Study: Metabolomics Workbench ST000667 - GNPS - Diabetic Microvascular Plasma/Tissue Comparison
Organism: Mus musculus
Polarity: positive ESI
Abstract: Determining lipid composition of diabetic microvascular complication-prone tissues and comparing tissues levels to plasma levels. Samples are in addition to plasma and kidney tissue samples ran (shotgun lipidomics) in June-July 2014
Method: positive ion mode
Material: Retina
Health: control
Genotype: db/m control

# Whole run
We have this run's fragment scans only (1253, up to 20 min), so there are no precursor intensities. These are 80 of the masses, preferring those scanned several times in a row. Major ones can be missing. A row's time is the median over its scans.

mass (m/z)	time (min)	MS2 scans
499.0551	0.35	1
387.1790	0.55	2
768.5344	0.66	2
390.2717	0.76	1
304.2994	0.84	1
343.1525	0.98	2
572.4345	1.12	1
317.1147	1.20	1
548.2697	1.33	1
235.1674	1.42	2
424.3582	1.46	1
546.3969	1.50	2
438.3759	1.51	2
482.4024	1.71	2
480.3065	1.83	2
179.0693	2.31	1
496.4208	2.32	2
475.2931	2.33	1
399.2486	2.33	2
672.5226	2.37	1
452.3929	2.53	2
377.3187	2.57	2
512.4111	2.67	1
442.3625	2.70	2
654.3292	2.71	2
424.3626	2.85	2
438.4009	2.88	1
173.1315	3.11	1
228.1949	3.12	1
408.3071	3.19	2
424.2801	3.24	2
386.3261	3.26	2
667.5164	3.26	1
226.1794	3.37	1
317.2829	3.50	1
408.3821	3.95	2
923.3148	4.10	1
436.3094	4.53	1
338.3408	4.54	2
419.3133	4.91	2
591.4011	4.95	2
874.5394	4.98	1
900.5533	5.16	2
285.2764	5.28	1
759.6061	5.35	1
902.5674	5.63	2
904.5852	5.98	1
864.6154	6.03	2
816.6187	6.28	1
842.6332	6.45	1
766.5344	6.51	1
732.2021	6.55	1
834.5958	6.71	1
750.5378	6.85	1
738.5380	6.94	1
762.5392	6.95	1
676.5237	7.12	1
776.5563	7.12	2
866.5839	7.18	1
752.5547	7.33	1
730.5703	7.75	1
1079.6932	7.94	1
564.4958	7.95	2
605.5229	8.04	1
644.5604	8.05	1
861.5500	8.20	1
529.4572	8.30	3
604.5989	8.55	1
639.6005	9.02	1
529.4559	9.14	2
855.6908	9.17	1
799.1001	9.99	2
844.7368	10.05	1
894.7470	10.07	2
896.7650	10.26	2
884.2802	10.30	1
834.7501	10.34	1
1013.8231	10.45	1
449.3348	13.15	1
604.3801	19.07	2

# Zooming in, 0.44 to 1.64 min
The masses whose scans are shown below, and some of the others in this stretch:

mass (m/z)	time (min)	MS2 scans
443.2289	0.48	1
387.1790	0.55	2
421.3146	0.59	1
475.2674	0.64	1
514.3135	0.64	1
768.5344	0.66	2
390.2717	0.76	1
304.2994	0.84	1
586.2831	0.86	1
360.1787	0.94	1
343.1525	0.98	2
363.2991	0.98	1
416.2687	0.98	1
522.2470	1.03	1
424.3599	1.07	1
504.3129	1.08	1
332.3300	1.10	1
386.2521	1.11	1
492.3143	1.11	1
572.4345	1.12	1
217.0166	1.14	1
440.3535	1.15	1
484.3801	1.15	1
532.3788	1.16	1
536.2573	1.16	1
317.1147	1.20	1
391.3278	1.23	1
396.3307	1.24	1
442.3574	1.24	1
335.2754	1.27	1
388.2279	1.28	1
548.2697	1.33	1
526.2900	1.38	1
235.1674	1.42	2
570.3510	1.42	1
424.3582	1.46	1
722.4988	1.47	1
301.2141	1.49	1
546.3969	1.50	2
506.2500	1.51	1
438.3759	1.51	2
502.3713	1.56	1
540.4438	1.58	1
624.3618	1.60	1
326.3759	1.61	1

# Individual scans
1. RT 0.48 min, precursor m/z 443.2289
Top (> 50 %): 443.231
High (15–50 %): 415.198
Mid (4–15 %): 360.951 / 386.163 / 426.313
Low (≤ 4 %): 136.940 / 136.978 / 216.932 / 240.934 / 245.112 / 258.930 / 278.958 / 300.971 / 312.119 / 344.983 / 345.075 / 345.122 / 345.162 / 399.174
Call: Ion formula probably C28H31N2O3+.

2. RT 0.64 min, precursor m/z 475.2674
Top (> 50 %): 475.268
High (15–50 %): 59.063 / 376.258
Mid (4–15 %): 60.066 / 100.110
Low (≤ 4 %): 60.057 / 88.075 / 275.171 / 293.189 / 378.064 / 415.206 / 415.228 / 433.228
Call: Ion formula probably C23H40KN4O4+. Another ion of the same compound would help confirm this. (p = 0.52).
Peak formulas, by exact mass:
  275.171 = C11H23N4O4+
  376.258 = C21H34N3O3+ (C2H6KNO lost)
  475.268 = C23H40KN4O4+ precursor

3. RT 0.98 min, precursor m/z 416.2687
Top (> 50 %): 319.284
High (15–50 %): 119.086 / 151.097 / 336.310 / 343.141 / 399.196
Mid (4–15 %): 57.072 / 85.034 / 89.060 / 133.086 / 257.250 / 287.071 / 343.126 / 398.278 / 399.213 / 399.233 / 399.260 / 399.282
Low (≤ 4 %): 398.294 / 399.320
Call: Fragments with one fitting formula: 119.086 C9H11+, 89.060 C4H9O2+.

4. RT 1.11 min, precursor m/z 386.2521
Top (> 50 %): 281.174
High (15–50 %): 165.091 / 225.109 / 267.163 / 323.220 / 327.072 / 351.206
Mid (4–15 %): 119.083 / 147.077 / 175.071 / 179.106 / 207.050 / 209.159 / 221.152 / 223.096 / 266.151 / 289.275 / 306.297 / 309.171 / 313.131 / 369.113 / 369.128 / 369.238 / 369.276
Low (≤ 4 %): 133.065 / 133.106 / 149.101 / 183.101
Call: Ion formula probably C20H36NO6+. (p = 0.51).
Peak formulas, by exact mass:
  165.091 = C10H13O2+
  179.106 = C11H15O2+
  221.152 = C14H21O2+ (C6H15NO4 lost)
  267.163 = C18H21NO+•
  281.174 = C16H25O4+ (C4H11NO2 lost)
  309.171 = C17H25O5+
  323.220 = C19H31O4+ (CH5NO2 lost)

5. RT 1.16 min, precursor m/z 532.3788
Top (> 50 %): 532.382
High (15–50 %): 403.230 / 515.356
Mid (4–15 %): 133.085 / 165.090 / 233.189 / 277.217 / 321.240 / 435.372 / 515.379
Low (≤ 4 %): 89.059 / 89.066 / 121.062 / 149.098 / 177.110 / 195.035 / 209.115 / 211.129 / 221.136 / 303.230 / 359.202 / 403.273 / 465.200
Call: Composition C28H54NO8+; not identified further. (p = 1.00). Likely class: Benzene and substituted derivatives.
Peak formulas, by exact mass:
  165.090 = C10H13O2+
  233.189 = C16H25O+
  277.217 = C18H29O2+
  435.372 = C27H49NO3+•
  515.356 = C28H51O8+ (NH3 lost)
  532.382 = C28H54NO8+ precursor

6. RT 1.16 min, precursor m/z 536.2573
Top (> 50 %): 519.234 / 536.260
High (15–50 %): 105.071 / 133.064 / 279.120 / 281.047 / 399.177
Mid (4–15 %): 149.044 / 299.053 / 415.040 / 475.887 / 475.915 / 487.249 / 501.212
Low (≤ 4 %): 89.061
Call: The ion is best explained as C20H39N7O8P+.
Peak formulas, by exact mass:
  149.044 = C5H9O5+
  519.234 = C20H36N6O8P+ (NH3 lost)
  536.260 = C20H39N7O8P+ precursor

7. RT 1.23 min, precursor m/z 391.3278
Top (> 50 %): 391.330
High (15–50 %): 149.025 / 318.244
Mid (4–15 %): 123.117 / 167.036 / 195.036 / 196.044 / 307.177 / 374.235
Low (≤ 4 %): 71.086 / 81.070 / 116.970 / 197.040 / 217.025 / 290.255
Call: Fragments with one fitting formula: 123.117 C9H15+, 71.086 C5H11+.

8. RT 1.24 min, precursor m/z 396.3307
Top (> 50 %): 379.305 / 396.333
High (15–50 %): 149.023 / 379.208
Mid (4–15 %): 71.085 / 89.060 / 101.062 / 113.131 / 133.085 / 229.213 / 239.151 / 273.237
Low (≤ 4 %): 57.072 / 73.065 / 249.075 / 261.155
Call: Likely formula C20H42O6 ([M+NH4]+, ion C20H46NO6+). (p = 0.98). Likely class: Organooxygen compounds.
Chance of each structure for C20H42O6 [M+NH4]+:
  2-[2-[2-[2-(2-decoxyethoxy)ethoxy]ethoxy]ethoxy]ethanol, CCCCCCCCCCOCCOCCOCCOCCOCCO 38%
  CCCCCCC(C)CCOCCOCCOCCOCCOCCO 10%
  none of these 52%
Peak formulas, by exact mass:
  71.085 = C5H11+
  89.060 = C4H9O2+
  133.085 = C6H13O3+
  379.305 = C20H43O6+ (NH3 lost)
  396.333 = C20H46NO6+ precursor

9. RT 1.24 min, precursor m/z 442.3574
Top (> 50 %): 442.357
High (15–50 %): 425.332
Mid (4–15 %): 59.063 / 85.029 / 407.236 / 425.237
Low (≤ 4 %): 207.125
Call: Losses from the precursor: NH3 to 425.332. Fragments with one fitting formula: 85.029 C4H5O2+.

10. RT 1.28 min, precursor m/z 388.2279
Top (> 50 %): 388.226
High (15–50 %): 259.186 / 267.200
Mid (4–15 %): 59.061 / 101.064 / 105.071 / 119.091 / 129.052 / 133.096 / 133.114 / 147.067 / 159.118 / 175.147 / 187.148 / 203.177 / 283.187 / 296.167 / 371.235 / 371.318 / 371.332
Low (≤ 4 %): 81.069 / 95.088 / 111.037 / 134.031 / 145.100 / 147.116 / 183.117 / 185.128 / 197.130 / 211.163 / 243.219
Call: Losses from the precursor: C5H7NO3 to 259.186. Fragments with one fitting formula: 159.118 C12H15+, 147.116 C11H15+, 59.061 C2H7N2+.

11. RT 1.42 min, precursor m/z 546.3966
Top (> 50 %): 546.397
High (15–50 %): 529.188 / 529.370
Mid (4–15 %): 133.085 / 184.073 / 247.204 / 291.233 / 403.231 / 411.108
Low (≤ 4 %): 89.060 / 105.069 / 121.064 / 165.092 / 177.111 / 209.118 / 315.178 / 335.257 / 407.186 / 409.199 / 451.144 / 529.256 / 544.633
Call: Likely formula C29H52O8 ([M+NH4]+, ion C29H56NO8+). (p = 0.96).
Chance of each structure for C29H52O8 [M+NH4]+:
  CCCCCCCCCc1ccc(OCCOCCOCCOCCOCCOCCOCCO)cc1 37%
  CCCCCCC(C)(C)c1ccc(OCCOCCOCCOCCOCCOCCOCCO)cc1 9%
  CC(C)CCCCCCc1ccc(OCCOCCOCCOCCOCCOCCOCCO)cc1 4%
  none of these 50%
Peak formulas, by exact mass:
  121.064 = C8H9O+
  165.092 = C10H13O2+
  209.118 = C12H17O3+
  291.233 = C19H31O2+
  403.231 = C20H35O8+ (C9H21N lost)
  529.370 = C29H53O8+ (NH3 lost)
  546.397 = C29H56NO8+ precursor

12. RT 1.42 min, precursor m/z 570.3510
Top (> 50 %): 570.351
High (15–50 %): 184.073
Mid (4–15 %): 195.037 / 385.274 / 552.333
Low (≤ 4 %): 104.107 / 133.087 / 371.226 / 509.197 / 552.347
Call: [M+H]+ of LPC 22:5, C30H52NO7P (rule-based lipid annotation).
Peak formulas, by exact mass:
  184.073 = C5H15NO4P+
  385.274 = C25H37O3+
  552.347 = C30H51NO6P+ (H2O lost)
  570.351 = C30H53NO7P+ precursor

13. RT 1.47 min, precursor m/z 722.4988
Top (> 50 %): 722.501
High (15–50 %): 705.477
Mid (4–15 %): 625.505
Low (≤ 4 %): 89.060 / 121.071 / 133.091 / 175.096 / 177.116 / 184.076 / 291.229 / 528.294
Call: Losses from the precursor: NH3 to 705.477. Fragments with one fitting formula: 89.060 C4H9O2+.

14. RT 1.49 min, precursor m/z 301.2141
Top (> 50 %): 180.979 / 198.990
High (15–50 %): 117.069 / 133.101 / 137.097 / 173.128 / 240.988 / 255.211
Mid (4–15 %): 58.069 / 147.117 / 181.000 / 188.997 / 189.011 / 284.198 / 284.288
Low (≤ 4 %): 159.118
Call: Losses from the precursor: CH2O2 to 255.211. Fragments with one fitting formula: 147.117 C11H15+, 137.097 C9H13O+, 133.101 C10H13+, 117.069 C9H9+.

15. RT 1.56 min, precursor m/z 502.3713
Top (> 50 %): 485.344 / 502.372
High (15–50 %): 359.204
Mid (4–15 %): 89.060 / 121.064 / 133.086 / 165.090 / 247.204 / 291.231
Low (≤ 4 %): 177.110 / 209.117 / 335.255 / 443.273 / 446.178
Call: Likely formula C27H48O7 ([M+NH4]+, ion C27H52NO7+). (p = 0.90).
Chance of each structure for C27H48O7 [M+NH4]+:
  CCCCCCC(C)(C)c1ccc(OCCOCCOCCOCCOCCOCCO)cc1 13%
  CCCCCCCCCc1ccc(OCCOCCOCCOCCOCCOCCO)cc1 12%
  none of these 75%
Peak formulas, by exact mass:
  121.064 = C8H9O+
  165.090 = C10H13O2+
  209.117 = C12H17O3+
  247.204 = C17H27O+
  359.204 = C18H31O7+ (C9H21N lost)
  485.344 = C27H49O7+ (NH3 lost)
  502.372 = C27H52NO7+ precursor

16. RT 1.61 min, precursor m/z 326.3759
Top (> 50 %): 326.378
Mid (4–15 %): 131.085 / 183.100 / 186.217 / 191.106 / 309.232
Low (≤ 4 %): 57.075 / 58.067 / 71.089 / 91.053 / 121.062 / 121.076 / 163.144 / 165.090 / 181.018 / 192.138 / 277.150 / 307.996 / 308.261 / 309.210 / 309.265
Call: Fragments with one fitting formula: 121.076 C7H9N2+.

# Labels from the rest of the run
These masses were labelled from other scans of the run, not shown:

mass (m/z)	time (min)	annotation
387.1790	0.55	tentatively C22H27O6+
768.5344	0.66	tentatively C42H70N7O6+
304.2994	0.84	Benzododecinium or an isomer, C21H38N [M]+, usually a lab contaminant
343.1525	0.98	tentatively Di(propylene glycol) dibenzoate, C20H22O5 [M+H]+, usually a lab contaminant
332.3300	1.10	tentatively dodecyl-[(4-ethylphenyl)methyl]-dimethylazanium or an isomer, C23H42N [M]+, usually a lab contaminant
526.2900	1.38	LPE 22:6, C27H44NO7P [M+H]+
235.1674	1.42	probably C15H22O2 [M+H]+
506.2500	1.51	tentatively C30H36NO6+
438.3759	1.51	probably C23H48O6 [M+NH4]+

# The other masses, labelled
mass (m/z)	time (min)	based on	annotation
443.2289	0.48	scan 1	tentatively C28H31N2O3+
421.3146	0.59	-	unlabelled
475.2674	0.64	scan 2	tentatively C23H40KN4O4+
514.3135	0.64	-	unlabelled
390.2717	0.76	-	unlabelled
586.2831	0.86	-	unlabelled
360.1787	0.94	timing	probably [M+NH4]+ of the molecule that gives 343.1525 (tentatively Di(propylene glycol) dibenzoate), usually a lab contaminant
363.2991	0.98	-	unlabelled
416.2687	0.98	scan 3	unlabelled
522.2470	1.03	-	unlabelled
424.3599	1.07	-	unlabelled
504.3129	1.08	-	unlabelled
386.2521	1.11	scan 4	tentatively C20H36NO6+
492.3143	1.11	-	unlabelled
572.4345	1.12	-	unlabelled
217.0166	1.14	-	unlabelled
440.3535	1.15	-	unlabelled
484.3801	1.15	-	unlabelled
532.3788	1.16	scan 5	C28H54NO8+, in a PEG-type series, so probably a contaminant
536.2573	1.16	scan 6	C20H39N7O8P+
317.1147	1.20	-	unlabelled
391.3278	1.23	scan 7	unlabelled
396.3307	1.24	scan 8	probably C20H42O6 [M+NH4]+
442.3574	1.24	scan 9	unlabelled
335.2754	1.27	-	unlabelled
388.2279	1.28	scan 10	unlabelled
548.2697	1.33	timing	probably [M+Na]+ of the molecule that gives 526.2900 (LPE 22:6)
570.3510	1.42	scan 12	LPC 22:5, C30H52NO7P [M+H]+
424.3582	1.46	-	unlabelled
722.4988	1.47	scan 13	unlabelled
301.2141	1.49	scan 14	unlabelled
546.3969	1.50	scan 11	probably C29H52O8 [M+NH4]+, in a PEG-type series, so probably a contaminant
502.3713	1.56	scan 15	probably C27H48O7 [M+NH4]+, in a PEG-type series, so probably a contaminant
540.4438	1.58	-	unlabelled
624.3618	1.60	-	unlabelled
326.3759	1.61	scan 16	unlabelled

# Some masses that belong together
- At 0.98 min, 2 masses probably come from one molecule, tentatively Di(propylene glycol) dibenzoate (C20H22O5), usually a lab contaminant: 343.1525 [M+H]+ and 360.1787 [M+NH4]+.
- At 1.38 min, 2 masses probably come from one molecule, LPE 22:6 (C27H44NO7P): 526.2900 [M+H]+ and 548.2697 [M+Na]+.